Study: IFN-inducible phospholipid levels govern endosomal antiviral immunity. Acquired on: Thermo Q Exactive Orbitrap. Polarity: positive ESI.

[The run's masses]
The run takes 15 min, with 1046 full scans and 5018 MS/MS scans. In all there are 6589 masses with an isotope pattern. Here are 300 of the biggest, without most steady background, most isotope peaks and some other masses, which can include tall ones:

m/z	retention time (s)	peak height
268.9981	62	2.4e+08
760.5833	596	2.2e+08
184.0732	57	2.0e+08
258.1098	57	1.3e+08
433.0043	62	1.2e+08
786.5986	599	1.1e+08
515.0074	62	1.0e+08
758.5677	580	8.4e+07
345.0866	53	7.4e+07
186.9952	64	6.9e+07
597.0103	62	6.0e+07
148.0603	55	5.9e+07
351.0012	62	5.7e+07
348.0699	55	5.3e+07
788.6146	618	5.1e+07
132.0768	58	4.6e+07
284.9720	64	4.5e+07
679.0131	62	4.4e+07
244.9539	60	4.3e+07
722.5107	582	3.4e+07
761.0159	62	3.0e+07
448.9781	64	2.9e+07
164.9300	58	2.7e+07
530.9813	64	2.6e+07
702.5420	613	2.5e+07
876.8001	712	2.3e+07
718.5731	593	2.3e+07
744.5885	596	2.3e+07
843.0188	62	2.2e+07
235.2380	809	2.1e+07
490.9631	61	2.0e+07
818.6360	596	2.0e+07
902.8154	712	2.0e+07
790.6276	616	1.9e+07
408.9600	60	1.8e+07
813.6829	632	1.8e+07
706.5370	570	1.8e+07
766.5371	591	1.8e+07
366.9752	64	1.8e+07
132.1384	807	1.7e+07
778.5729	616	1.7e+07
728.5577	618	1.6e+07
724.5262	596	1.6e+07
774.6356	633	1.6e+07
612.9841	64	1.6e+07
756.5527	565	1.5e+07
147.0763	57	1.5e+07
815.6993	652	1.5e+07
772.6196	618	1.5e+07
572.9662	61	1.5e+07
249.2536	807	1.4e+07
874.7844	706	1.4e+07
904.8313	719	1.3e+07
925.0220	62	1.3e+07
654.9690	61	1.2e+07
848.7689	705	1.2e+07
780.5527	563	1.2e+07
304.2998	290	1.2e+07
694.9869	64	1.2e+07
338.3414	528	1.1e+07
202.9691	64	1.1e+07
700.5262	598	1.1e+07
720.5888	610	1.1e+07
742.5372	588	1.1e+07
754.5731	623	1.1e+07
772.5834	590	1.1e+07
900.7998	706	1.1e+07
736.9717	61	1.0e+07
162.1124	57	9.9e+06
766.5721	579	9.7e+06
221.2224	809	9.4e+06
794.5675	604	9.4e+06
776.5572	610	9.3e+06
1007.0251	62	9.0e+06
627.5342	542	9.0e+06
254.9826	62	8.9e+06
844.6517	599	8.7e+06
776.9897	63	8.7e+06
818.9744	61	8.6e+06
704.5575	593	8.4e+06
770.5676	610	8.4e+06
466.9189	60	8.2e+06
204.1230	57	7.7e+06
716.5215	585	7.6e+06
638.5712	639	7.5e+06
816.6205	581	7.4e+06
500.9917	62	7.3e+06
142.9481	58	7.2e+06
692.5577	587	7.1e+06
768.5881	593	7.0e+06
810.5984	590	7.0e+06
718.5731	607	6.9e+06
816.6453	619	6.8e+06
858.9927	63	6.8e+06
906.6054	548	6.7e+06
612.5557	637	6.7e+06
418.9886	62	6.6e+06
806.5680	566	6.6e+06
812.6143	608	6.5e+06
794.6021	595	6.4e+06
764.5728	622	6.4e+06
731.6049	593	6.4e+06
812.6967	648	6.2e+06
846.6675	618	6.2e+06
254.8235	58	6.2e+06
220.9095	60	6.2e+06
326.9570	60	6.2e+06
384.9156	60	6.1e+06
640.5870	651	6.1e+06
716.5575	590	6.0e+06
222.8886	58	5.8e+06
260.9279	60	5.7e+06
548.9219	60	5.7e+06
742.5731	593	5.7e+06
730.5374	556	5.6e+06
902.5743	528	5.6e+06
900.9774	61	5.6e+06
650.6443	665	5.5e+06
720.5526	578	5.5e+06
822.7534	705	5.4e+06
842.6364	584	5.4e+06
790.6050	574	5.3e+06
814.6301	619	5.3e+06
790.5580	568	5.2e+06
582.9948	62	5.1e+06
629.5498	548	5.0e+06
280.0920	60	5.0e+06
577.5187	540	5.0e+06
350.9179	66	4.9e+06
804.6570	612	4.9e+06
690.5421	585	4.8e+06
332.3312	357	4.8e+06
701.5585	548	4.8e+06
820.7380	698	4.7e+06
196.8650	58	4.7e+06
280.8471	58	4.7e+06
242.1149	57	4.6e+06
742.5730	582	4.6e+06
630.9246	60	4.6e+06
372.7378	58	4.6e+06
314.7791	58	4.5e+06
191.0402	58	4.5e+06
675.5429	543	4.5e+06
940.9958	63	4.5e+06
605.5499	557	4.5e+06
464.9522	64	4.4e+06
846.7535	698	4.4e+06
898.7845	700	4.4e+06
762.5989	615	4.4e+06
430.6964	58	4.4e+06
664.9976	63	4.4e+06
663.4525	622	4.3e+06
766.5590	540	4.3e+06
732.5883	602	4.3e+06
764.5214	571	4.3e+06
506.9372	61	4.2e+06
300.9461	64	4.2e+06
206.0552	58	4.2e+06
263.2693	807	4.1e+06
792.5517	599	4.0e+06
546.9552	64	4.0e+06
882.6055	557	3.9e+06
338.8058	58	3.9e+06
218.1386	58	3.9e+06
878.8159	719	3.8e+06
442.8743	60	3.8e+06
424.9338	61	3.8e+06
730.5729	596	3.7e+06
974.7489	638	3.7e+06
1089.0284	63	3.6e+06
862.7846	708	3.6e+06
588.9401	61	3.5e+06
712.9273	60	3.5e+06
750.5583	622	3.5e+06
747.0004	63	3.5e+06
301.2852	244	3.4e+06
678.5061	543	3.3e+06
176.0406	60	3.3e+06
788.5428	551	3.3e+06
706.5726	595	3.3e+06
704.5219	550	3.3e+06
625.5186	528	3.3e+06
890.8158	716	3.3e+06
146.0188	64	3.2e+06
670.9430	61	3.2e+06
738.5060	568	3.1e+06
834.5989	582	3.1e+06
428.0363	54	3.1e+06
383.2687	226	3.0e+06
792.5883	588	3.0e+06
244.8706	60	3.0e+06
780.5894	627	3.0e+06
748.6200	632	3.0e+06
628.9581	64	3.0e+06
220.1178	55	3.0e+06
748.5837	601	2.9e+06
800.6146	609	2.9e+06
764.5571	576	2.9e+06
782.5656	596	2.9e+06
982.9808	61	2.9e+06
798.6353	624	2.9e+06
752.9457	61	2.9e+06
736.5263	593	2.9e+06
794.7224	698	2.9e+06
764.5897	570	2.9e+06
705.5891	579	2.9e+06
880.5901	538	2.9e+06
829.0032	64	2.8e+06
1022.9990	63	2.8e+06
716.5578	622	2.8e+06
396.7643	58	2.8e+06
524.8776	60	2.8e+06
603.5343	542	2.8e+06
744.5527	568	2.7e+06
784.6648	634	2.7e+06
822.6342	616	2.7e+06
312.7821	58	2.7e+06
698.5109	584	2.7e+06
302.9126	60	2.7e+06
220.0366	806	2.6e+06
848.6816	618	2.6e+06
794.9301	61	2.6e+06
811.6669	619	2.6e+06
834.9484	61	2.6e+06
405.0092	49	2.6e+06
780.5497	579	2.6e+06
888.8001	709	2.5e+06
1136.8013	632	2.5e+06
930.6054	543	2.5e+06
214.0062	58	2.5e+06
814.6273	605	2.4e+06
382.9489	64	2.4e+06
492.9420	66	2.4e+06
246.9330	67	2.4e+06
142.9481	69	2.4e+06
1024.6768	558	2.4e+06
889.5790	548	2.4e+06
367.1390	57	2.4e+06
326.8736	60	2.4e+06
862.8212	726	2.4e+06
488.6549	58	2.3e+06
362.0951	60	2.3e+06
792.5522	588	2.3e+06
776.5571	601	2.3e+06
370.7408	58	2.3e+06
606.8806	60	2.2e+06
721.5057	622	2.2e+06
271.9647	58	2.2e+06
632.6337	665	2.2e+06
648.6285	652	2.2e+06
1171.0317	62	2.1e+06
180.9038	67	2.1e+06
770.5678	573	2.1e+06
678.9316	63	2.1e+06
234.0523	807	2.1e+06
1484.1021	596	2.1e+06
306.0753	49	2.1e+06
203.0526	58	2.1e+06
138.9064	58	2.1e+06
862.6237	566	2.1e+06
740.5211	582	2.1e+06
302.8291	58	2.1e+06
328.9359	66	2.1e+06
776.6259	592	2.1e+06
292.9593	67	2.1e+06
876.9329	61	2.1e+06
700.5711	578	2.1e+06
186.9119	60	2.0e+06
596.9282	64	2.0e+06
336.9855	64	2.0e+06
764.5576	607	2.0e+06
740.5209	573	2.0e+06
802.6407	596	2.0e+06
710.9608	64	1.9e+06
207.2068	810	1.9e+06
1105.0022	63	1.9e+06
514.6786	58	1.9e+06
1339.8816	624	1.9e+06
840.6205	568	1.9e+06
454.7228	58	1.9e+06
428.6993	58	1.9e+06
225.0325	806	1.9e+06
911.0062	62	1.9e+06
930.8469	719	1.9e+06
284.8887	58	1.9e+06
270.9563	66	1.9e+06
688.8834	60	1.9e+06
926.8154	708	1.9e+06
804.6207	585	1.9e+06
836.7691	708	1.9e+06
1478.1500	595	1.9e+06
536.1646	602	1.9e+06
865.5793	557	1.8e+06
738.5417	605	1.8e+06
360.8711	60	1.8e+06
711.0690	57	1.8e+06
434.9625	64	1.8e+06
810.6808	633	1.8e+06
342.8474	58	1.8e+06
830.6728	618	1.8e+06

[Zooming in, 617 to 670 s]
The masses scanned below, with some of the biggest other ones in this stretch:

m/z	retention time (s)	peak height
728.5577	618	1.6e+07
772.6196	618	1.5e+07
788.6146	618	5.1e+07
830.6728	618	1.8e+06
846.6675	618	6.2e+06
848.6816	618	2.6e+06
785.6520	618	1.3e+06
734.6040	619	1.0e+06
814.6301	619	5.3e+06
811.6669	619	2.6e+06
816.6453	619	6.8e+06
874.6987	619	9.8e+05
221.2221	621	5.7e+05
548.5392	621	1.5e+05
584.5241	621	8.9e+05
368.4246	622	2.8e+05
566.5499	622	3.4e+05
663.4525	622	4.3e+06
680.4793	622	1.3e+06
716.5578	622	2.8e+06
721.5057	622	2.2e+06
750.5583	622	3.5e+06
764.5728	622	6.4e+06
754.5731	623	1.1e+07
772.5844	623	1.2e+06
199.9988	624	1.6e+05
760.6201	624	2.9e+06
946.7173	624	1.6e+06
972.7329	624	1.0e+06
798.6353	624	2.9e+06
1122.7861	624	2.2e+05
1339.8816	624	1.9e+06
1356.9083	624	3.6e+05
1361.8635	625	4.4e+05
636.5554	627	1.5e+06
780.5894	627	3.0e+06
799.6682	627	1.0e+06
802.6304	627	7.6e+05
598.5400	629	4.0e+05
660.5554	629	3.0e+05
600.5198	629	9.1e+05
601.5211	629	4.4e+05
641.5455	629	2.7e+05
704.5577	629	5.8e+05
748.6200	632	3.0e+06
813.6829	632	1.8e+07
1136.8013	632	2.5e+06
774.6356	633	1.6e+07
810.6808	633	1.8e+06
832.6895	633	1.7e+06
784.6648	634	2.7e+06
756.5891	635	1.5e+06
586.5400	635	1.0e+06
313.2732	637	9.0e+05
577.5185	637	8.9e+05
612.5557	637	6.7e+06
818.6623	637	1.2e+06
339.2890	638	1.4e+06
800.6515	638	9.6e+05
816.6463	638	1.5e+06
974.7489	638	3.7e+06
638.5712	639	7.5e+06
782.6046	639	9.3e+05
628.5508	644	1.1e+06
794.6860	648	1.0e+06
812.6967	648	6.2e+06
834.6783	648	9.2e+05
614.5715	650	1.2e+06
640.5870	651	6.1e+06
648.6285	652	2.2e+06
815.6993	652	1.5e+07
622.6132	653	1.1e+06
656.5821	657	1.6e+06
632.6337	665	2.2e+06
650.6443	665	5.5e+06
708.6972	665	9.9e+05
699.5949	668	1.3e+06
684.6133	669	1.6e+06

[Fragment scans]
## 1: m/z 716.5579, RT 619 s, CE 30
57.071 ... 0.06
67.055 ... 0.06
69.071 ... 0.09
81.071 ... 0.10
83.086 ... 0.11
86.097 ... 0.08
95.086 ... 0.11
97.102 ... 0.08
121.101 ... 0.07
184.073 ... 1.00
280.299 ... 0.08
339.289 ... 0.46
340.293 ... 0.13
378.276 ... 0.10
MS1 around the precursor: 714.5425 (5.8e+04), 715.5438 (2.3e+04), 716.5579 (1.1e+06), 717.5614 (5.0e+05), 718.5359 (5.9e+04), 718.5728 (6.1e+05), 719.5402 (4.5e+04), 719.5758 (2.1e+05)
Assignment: ether phosphatidylcholine; PC O-32:2; C40H78NO7P; [M+H]+.
Annotated peaks:
  339.289: C21H39O3+
  184.073: C5H15NO4P+
  121.101: C9H13+
  97.102: C7H13+
  95.086: C7H11+
  86.097: C5H12N+
  83.086: C6H11+
  81.071: C6H9+
  69.071: C5H9+
  67.055: C5H7+
  57.071: C4H9+

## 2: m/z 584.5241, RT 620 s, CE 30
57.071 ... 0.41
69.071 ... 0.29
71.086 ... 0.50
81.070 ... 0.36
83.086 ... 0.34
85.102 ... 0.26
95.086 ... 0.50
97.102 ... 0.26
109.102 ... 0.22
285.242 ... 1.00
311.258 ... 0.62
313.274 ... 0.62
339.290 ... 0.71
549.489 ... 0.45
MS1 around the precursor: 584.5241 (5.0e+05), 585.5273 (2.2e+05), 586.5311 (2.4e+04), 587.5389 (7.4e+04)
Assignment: Lipid: DG 32:1 (C35H66O5, [M+NH4]+).
Annotated peaks:
  549.489: C35H65O4+ (loss of H2O + NH3)
  339.290: C21H39O3+
  313.274: C19H37O3+
  311.258: C19H35O3+
  109.102: C8H13+
  97.102: C7H13+
  95.086: C7H11+
  85.102: C6H13+
  83.086: C6H11+
  81.070: C6H9+
  71.086: C5H11+
  69.071: C5H9+
  57.071: C4H9+

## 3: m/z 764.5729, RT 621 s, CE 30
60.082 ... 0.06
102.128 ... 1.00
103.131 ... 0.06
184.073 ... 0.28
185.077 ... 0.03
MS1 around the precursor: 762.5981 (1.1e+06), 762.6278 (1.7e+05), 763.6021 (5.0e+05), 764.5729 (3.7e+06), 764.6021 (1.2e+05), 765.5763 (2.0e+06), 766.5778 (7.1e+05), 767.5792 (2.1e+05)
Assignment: By mass alone: 102.128 C6H16N+, 60.082 C3H10N+.

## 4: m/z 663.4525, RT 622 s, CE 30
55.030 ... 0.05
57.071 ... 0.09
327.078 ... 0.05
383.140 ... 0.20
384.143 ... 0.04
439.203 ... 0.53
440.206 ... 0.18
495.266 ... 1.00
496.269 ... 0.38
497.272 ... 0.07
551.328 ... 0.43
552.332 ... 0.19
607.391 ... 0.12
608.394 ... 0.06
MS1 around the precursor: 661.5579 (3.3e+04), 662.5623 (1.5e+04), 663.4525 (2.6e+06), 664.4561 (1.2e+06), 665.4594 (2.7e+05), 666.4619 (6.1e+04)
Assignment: [M+H]+ of C42H63O4P, probably Tris(2,4-di-tert-butylphenyl)phosphate, CC(C)(C)c1ccc(OP(=O)(Oc2ccc(C(C)(C)C)cc2C(C)(C)C)Oc2ccc(C(C)(C)C)cc2C(C)(C)C)c(C(C)(C)C)c1.

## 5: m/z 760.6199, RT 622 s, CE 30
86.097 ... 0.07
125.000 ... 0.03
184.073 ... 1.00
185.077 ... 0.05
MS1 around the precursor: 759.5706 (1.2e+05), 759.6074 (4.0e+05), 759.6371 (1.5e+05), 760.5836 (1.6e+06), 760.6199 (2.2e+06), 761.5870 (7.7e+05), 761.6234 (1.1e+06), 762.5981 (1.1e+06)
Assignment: [M+H]+ of PC O-35:1, C43H86NO7P (rule-based lipid annotation).
Annotated peaks:
  184.073: C5H15NO4P+
  86.097: C5H12N+

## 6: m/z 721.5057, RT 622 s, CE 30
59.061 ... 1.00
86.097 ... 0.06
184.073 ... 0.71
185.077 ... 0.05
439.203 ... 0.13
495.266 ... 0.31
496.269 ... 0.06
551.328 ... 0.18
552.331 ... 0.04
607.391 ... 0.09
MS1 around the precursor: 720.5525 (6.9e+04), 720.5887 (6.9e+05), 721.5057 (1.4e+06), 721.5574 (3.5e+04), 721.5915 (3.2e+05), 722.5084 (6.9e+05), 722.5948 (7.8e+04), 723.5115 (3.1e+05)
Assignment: Best ion formula, uncertain: C44H70N2O4P+. Another ion of the same compound would help confirm this.
Annotated peaks:
  607.391: C38H56O4P+
  551.328: C34H48O4P+
  184.073: C5H15NO4P+
  86.097: C5H12N+
  59.061: C2H7N2+

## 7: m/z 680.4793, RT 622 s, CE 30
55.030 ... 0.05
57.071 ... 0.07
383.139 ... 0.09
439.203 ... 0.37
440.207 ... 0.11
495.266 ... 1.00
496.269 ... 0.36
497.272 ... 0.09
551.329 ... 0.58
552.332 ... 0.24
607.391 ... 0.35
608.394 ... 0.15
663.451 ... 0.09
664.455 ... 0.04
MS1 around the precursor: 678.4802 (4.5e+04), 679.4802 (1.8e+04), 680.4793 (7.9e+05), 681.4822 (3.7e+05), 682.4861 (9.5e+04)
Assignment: Appears at about the same time as scan 4, and the two masses fit one molecule, C42H63O4P, as [M+H]+ there and [M+NH4]+ here. [M+NH4]+ of C42H63O4P, probably Tris(2,4-di-tert-butylphenyl)phosphate, CC(C)(C)c1ccc(OP(=O)(Oc2ccc(C(C)(C)C)cc2C(C)(C)C)Oc2ccc(C(C)(C)C)cc2C(C)(C)C)c(C(C)(C)C)c1.
Ranked candidates for C42H63O4P [M+NH4]+:
  79% Tris(2,4-di-tert-butylphenyl)phosphate, CC(C)(C)c1ccc(OP(=O)(Oc2ccc(C(C)(C)C)cc2C(C)(C)C)Oc2ccc(C(C)(C)C)cc2C(C)(C)C)c(C(C)(C)C)c1
  21% something else
Annotated peaks:
  607.391: C38H56O4P+ (loss of C4H11N)
  551.329: C34H48O4P+
  495.266: C30H40O4P+
  57.071: C4H9+ (*C(C)(C)C)

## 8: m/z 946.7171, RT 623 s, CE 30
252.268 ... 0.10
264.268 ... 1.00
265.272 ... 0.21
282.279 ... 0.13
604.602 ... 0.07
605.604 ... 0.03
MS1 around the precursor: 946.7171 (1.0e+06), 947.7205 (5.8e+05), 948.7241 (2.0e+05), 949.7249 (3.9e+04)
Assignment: The ion is C52H100NO13+. This scan alone may not settle the call.

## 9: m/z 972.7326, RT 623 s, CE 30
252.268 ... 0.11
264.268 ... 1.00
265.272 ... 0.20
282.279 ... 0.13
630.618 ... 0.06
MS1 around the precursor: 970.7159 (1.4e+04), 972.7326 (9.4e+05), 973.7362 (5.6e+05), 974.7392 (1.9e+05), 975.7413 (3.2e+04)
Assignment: The ion is C54H102NO13+.

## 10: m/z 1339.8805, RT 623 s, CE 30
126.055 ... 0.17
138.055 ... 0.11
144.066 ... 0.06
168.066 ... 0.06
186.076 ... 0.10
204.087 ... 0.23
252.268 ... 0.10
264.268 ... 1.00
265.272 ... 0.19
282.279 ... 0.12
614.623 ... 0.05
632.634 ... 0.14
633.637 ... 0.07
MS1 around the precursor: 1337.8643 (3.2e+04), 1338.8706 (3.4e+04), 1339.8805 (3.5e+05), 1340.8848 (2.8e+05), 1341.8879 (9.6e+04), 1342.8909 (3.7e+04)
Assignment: Best ion formula, uncertain: C68H127N2O23+. Another ion of the same compound would help confirm this.

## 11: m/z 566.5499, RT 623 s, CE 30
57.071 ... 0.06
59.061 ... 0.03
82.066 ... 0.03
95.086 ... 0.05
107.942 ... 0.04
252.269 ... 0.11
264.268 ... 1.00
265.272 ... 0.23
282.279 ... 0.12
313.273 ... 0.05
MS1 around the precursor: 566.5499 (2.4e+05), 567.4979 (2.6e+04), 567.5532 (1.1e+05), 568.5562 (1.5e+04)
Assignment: ceramide; Cer 18:1;O2/18:0; C36H71NO3; [M+H]+.
Annotated peaks:
  282.279: C18H36NO+
  264.268: C18H34N+
  252.269: C17H34N+
  95.086: C7H11+
  57.071: C4H9+

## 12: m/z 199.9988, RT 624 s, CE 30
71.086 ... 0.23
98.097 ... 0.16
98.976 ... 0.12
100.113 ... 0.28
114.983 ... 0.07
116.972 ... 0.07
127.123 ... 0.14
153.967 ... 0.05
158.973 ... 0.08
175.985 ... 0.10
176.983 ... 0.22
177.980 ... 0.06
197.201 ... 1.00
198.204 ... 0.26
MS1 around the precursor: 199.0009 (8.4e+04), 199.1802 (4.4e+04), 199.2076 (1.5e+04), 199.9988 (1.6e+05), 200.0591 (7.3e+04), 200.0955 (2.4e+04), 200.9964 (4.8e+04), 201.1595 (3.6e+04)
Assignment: Not annotated.

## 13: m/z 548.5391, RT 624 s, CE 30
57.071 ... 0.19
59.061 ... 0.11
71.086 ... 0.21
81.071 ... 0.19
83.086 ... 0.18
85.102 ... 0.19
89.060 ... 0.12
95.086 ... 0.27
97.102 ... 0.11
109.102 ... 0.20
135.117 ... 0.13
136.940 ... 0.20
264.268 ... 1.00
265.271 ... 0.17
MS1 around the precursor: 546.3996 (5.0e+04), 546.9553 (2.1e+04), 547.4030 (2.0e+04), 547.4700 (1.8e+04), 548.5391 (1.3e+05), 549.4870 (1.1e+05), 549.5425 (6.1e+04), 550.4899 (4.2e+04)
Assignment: The fragments point to ceramide: Cer 18:1;O2/18:0, C36H71NO3, [M+H-H2O]+.
Annotated peaks:
  135.117: C10H15+
  109.102: C8H13+
  97.102: C7H13+
  95.086: C7H11+
  85.102: C6H13+
  83.086: C6H11+
  81.071: C6H9+
  71.086: C5H11+
  57.071: C4H9+

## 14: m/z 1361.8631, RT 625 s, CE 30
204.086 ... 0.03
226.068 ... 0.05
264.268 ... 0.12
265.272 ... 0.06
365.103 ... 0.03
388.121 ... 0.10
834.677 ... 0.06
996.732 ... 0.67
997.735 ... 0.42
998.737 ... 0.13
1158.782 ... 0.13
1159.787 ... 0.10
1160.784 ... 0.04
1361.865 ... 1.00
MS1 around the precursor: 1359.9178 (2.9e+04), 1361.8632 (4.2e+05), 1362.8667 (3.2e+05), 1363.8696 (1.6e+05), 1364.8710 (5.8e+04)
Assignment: Comes out with scan 10, and together they fit one molecule, C68H126N2O23, as [M+H]+ there and [M+Na]+ here. The ion is then C68H126N2NaO23+.
Ranked candidates for C68H126N2O23 [M+Na]+:
  12% Gb4Cer d18:1/24:0, CCCCCCCCCCCCCC=CC(O)C(COC1OC(CO)C(OC2OC(CO)C(OC3OC(CO)C(O)C(OC4OC(CO)C(O)C(O)C4NC(C)=O)C3O)C(O)C2O)C(O)C1O)NC(=O)CCCCCCCCCCCCCCCCCCCCCCC
  88% something else
Annotated peaks:
  1361.865: precursor
  996.732: C54H103NNaO13+
  388.121: C23H18NO5+
  264.268: C16H35NNa+
  204.086: C8H14NO5+

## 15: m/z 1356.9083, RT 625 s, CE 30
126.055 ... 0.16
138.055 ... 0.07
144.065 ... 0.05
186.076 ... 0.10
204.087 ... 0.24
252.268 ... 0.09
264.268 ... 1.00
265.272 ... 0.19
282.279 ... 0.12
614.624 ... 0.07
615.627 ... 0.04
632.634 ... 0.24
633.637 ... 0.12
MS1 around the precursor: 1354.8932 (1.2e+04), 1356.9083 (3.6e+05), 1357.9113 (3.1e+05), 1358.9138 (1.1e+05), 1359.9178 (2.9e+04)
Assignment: Appears at about the same time as scan 14, and together they fit one molecule, C68H126N2O23, as [M+Na]+ there and [M+NH4]+ here. That would make the ion C68H130N3O23+.

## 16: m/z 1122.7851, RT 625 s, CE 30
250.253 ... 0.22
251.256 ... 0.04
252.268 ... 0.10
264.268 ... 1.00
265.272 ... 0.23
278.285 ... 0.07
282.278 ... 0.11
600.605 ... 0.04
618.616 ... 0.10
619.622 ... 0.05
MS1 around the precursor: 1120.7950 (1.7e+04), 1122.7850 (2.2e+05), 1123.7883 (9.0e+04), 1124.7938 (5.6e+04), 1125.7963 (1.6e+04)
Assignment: The ion is C59H112NO18+.

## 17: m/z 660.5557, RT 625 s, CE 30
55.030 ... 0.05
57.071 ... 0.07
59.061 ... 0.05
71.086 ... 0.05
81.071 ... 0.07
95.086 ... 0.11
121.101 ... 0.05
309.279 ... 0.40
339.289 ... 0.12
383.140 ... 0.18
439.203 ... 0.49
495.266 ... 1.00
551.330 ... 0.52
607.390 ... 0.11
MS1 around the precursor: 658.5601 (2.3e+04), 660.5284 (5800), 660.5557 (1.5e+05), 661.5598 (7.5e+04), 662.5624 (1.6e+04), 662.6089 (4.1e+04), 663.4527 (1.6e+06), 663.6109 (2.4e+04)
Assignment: Best ion formula, uncertain: C41H74NO5+. Much of the strong signal is not assigned to this ion.

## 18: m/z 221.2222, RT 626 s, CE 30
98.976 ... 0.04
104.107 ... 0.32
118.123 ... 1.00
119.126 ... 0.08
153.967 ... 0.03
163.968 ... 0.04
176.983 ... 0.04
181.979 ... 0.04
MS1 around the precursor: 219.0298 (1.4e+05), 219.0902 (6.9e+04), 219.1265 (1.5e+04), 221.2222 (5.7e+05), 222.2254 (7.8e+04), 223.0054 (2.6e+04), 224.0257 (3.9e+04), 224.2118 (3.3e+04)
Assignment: By mass alone: 118.123 C6H16NO+, 104.107 C5H14NO+.

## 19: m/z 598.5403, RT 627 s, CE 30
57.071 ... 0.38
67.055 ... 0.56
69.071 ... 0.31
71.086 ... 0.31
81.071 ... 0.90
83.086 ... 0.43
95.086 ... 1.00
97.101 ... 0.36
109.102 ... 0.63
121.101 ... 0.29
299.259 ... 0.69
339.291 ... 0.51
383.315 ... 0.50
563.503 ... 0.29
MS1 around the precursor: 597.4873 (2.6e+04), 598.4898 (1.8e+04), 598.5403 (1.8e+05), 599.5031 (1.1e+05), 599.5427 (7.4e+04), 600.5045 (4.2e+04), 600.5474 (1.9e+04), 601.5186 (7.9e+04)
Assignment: Level 3: DG 15:0_18:1 | C36H68O5 | [M+NH4]+.
Annotated peaks:
  339.291: C21H39O3+
  299.259: C18H35O3+
  121.101: C9H13+
  109.102: C8H13+
  97.101: C7H13+
  95.086: C7H11+
  83.086: C6H11+
  81.071: C6H9+
  71.086: C5H11+
  69.071: C5H9+
  67.055: C5H7+
  57.071: C4H9+

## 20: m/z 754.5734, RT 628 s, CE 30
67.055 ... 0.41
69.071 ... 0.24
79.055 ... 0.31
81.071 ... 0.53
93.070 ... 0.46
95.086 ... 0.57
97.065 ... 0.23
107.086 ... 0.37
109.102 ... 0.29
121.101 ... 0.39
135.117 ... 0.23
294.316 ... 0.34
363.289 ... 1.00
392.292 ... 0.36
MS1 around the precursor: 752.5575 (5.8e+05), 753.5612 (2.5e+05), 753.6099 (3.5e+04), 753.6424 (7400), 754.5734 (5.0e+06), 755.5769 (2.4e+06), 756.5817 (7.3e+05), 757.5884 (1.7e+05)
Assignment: The ion is C43H81NO7P+.
Annotated peaks:
  392.292: C24H40O4+•
  294.316: C20H40N+
  135.117: C10H15+
  121.101: C9H13+
  109.102: C8H13+
  107.086: C8H11+
  97.065: C6H9O+
  95.086: C7H11+
  93.070: C7H9+
  81.071: C6H9+
  79.055: C6H7+
  69.071: C5H9+
  67.055: C5H7+

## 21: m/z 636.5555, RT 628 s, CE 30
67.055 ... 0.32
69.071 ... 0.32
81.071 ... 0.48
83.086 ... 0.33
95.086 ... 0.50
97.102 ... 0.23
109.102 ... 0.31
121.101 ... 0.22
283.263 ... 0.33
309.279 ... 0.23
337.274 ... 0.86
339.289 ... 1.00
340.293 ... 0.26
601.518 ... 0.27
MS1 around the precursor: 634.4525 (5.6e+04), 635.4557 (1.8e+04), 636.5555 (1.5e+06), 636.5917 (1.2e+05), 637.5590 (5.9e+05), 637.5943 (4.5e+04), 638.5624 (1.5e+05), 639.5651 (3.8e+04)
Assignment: diacylglycerol; DG 18:1_18:2; C39H70O5; [M+NH4]+.
Annotated peaks:
  339.289: C21H39O3+
  337.274: C21H37O3+
  309.279: C20H37O2+
  283.263: C18H35O2+
  121.101: C9H13+
  109.102: C8H13+
  97.102: C7H13+
  95.086: C7H11+
  83.086: C6H11+
  81.071: C6H9+
  69.071: C5H9+
  67.055: C5H7+

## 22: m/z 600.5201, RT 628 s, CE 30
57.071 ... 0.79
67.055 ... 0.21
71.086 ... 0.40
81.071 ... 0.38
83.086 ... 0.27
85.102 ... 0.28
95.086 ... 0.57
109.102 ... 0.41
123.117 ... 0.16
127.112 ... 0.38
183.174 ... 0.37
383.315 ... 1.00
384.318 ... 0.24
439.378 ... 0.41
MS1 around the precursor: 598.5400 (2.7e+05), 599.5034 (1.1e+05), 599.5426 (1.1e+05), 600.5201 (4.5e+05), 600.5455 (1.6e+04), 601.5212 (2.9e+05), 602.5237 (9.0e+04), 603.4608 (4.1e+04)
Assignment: Level 3: TG 32:0 | C35H66O6 | [M+NH4]+.
Annotated peaks:
  183.174: C12H23O+
  127.112: C8H15O+
  123.117: C9H15+
  109.102: C8H13+
  95.086: C7H11+
  85.102: C6H13+
  83.086: C6H11+
  81.071: C6H9+
  71.086: C5H11+
  67.055: C5H7+
  57.071: C4H9+

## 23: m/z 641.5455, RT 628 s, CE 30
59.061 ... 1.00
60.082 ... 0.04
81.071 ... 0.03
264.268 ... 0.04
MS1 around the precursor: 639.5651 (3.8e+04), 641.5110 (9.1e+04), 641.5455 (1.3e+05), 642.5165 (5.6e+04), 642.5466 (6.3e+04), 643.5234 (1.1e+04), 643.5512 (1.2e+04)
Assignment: By mass alone: 59.061 C2H7N2+. Candidate ion formulas, none certain: C37H73N2O6+, score 0.79.

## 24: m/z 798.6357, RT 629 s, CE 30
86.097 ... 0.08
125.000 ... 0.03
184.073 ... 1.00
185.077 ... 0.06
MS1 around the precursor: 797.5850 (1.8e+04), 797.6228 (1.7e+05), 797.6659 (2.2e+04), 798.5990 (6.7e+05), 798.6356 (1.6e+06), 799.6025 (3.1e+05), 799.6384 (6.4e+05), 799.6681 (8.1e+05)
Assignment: Lipid: PC O-38:3 (C46H88NO7P, [M+H]+).
Annotated peaks:
  184.073: C5H15NO4P+
  86.097: C5H12N+

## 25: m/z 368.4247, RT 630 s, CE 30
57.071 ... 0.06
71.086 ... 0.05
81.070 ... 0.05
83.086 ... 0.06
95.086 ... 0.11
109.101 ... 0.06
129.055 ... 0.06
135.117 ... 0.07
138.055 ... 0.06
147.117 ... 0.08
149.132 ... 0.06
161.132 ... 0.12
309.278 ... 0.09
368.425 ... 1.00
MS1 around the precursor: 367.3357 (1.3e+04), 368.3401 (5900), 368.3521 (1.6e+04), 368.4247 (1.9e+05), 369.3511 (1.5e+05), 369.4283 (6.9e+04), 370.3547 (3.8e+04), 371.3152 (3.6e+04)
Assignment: Best ion formula, uncertain: C25H54N+. The call may need more than this one scan.

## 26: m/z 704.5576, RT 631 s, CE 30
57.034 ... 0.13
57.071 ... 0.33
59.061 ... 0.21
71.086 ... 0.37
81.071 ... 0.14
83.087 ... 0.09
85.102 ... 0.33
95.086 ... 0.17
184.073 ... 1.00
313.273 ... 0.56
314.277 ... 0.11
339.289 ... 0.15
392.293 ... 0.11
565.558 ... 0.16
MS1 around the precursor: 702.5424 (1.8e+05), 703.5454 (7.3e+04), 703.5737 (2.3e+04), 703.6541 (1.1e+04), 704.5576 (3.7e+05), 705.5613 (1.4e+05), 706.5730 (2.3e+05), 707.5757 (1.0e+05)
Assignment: Lipid: PC O-31:1 (C39H78NO7P, [M+H]+).
Annotated peaks:
  565.558: C37H73O3+
  392.293: C20H43NO4P+
  184.073: C5H15NO4P+
  95.086: C7H11+
  85.102: C6H13+
  83.087: C6H11+
  81.071: C6H9+
  71.086: C5H11+
  57.071: C4H9+
  57.034: C3H5O+

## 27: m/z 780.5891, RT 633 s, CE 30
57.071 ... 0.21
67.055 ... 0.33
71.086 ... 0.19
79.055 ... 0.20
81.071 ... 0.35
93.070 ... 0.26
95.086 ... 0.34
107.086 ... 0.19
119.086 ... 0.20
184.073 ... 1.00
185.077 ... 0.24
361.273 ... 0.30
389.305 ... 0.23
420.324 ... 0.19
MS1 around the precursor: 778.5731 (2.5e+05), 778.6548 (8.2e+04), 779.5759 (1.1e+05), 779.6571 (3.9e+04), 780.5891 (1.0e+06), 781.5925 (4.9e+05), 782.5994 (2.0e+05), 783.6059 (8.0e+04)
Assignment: The ion is C45H83NO7P+.
Annotated peaks:
  420.324: C22H47NO4P+
  389.305: C25H41O3+
  184.073: C5H15NO4P+
  119.086: C9H11+
  107.086: C8H11+
  95.086: C7H11+
  93.070: C7H9+
  81.071: C6H9+
  79.055: C6H7+
  71.086: C5H11+
  67.055: C5H7+
  57.071: C4H9+

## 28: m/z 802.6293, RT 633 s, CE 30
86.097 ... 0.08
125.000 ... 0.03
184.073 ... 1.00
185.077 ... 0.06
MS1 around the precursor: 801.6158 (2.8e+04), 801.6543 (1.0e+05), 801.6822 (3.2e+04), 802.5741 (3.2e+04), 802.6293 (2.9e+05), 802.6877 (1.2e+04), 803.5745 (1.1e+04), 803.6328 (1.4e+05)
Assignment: Lipid: PC 37:1 (C45H88NO8P, [M+H]+).
Annotated peaks:
  184.073: C5H15NO4P+
  86.097: C5H12N+

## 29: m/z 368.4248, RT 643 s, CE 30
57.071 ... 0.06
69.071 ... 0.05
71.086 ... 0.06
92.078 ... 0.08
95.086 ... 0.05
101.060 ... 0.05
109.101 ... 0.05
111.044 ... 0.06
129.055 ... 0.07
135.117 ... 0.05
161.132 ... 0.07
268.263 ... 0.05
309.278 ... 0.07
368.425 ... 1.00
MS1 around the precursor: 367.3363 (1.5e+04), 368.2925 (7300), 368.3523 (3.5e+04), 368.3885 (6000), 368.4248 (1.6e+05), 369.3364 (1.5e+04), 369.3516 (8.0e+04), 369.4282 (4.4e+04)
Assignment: Best ion formula, uncertain: C25H54N+. The call may need more than this one scan.

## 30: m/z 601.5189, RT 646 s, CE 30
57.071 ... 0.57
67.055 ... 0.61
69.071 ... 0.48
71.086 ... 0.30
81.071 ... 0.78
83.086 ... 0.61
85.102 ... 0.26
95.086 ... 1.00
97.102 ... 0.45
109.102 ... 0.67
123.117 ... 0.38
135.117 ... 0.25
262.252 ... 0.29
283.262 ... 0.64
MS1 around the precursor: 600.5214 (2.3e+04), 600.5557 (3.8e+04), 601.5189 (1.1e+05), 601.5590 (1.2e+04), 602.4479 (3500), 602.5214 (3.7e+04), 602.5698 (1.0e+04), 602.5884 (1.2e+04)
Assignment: Best ion formula, uncertain: C37H70NaO4+. Another ion of the same compound would help confirm this.
Annotated peaks:
  135.117: C10H15+
  123.117: C9H15+
  109.102: C8H13+
  97.102: C7H13+
  95.086: C7H11+
  85.102: C6H13+
  83.086: C6H11+
  81.071: C6H9+
  71.086: C5H11+
  69.071: C5H9+
  67.055: C5H7+
  57.071: C4H9+

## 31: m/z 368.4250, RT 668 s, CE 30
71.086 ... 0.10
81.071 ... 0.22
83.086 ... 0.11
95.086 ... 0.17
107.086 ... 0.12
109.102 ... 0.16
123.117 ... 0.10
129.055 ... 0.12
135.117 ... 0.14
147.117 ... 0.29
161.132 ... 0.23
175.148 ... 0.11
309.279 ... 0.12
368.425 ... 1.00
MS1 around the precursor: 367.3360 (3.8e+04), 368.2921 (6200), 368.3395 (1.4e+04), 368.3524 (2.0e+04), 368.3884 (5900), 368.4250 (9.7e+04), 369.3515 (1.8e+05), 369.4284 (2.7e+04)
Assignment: Candidate ion formulas, none certain: C25H54N+, score 0.87. Under C25H54N+: fragment formulas: 83.086 C6H11+, 71.086 C5H11+.

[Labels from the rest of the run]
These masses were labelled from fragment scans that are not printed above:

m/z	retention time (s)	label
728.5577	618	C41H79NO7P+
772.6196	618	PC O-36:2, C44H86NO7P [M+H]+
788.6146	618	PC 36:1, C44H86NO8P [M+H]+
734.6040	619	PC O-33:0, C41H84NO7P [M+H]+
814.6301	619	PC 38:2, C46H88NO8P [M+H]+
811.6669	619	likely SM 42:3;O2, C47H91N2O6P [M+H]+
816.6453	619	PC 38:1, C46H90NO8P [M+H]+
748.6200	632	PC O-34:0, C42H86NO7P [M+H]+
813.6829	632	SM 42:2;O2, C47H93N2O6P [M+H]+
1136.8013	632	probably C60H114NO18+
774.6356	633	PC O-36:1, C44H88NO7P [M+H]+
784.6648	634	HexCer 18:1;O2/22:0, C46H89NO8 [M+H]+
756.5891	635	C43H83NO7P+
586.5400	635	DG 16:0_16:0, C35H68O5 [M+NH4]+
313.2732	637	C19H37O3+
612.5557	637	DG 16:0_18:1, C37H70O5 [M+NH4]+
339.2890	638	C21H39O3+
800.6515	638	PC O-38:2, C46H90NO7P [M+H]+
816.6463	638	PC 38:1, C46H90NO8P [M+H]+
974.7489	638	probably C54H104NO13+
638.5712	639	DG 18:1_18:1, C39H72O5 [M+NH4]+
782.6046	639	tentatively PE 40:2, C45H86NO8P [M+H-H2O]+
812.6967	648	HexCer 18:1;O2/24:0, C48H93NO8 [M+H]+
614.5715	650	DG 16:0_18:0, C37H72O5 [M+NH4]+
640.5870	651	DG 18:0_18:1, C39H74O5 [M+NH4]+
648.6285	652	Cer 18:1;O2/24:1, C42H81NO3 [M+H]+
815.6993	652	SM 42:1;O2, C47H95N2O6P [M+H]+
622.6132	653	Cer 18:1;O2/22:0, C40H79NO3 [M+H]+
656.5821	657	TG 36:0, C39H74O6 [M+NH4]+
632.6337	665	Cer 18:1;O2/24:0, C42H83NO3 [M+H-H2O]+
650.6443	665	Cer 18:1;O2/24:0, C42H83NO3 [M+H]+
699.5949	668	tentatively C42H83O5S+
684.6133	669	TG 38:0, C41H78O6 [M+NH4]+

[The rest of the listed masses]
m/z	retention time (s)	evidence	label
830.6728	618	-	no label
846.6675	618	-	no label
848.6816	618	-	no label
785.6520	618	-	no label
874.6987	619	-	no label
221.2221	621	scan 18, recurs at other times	no label (perhaps background, or a peak's tail)
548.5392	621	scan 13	Cer 18:1;O2/18:0, C36H71NO3 [M+H-H2O]+
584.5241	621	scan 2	DG 32:1, C35H66O5 [M+NH4]+
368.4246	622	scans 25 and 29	tentatively C25H54N+
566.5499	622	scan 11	Cer 18:1;O2/18:0, C36H71NO3 [M+H]+
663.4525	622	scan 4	likely Tris(2,4-di-tert-butylphenyl)phosphate, C42H63O4P [M+H]+, usually a lab contaminant
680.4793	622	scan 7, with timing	probably [M+NH4]+ of the molecule that gives 663.4525 (likely Tris(2,4-di-tert-butylphenyl)phosphate), usually a lab contaminant
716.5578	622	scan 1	PC O-32:2, C40H78NO7P [M+H]+
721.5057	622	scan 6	tentatively C44H70N2O4P+
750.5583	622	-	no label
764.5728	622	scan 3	no label
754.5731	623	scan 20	C43H81NO7P+
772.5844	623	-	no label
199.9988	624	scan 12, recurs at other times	no label (perhaps background, or a peak's tail)
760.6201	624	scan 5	PC O-35:1, C43H86NO7P [M+H]+
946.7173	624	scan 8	probably C52H100NO13+
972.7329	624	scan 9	probably C54H102NO13+
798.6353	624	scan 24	PC O-38:3, C46H88NO7P [M+H]+
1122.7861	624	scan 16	probably C59H112NO18+
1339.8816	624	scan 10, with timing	probably [M+H]+ of the molecule that gives 1361.8635 (C68H126N2O23)
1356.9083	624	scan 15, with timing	probably [M+NH4]+ of the molecule that gives 1361.8635 (C68H126N2O23)
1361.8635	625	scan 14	probably C68H126N2O23 [M+Na]+
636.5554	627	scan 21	DG 18:1_18:2, C39H70O5 [M+NH4]+
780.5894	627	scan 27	C45H83NO7P+
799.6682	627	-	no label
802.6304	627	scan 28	PC 37:1, C45H88NO8P [M+H]+
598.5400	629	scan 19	DG 15:0_18:1, C36H68O5 [M+NH4]+
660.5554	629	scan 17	tentatively C41H74NO5+ (the spectrum may be mixed)
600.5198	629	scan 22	TG 32:0, C35H66O6 [M+NH4]+
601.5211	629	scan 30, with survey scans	probably an isotope peak of 600.5198, and not the ion that its scan alone suggests
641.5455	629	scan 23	no label
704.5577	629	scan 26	PC O-31:1, C39H78NO7P [M+H]+
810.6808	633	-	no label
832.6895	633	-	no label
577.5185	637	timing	probably [M+H-H2O]+ of the molecule that gives 612.5557 (DG 16:0_18:1)
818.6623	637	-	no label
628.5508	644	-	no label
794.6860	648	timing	probably [M+H-H2O]+ of the molecule that gives 812.6967 (HexCer 18:1;O2/24:0)
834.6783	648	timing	probably [M+Na]+ of the molecule that gives 812.6967 (HexCer 18:1;O2/24:0)
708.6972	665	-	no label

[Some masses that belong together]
- At 622 s, 2 masses probably come from one molecule, likely Tris(2,4-di-tert-butylphenyl)phosphate (C42H63O4P), usually a lab contaminant: 663.4525 [M+H]+ and 680.4793 [M+NH4]+.
- At 625 s, 3 masses probably come from one molecule, C68H126N2O23: 1361.8635 [M+Na]+, 1339.8816 [M+H]+ and 1356.9083 [M+NH4]+.
- At 637 s, 2 masses probably come from one molecule, DG 16:0_18:1 (C37H70O5): 612.5557 [M+NH4]+ and 577.5185 [M+H-H2O]+.
- At 648 s, 3 masses probably come from one molecule, HexCer 18:1;O2/24:0 (C48H93NO8): 812.6967 [M+H]+, 834.6783 [M+Na]+ and 794.6860 [M+H-H2O]+.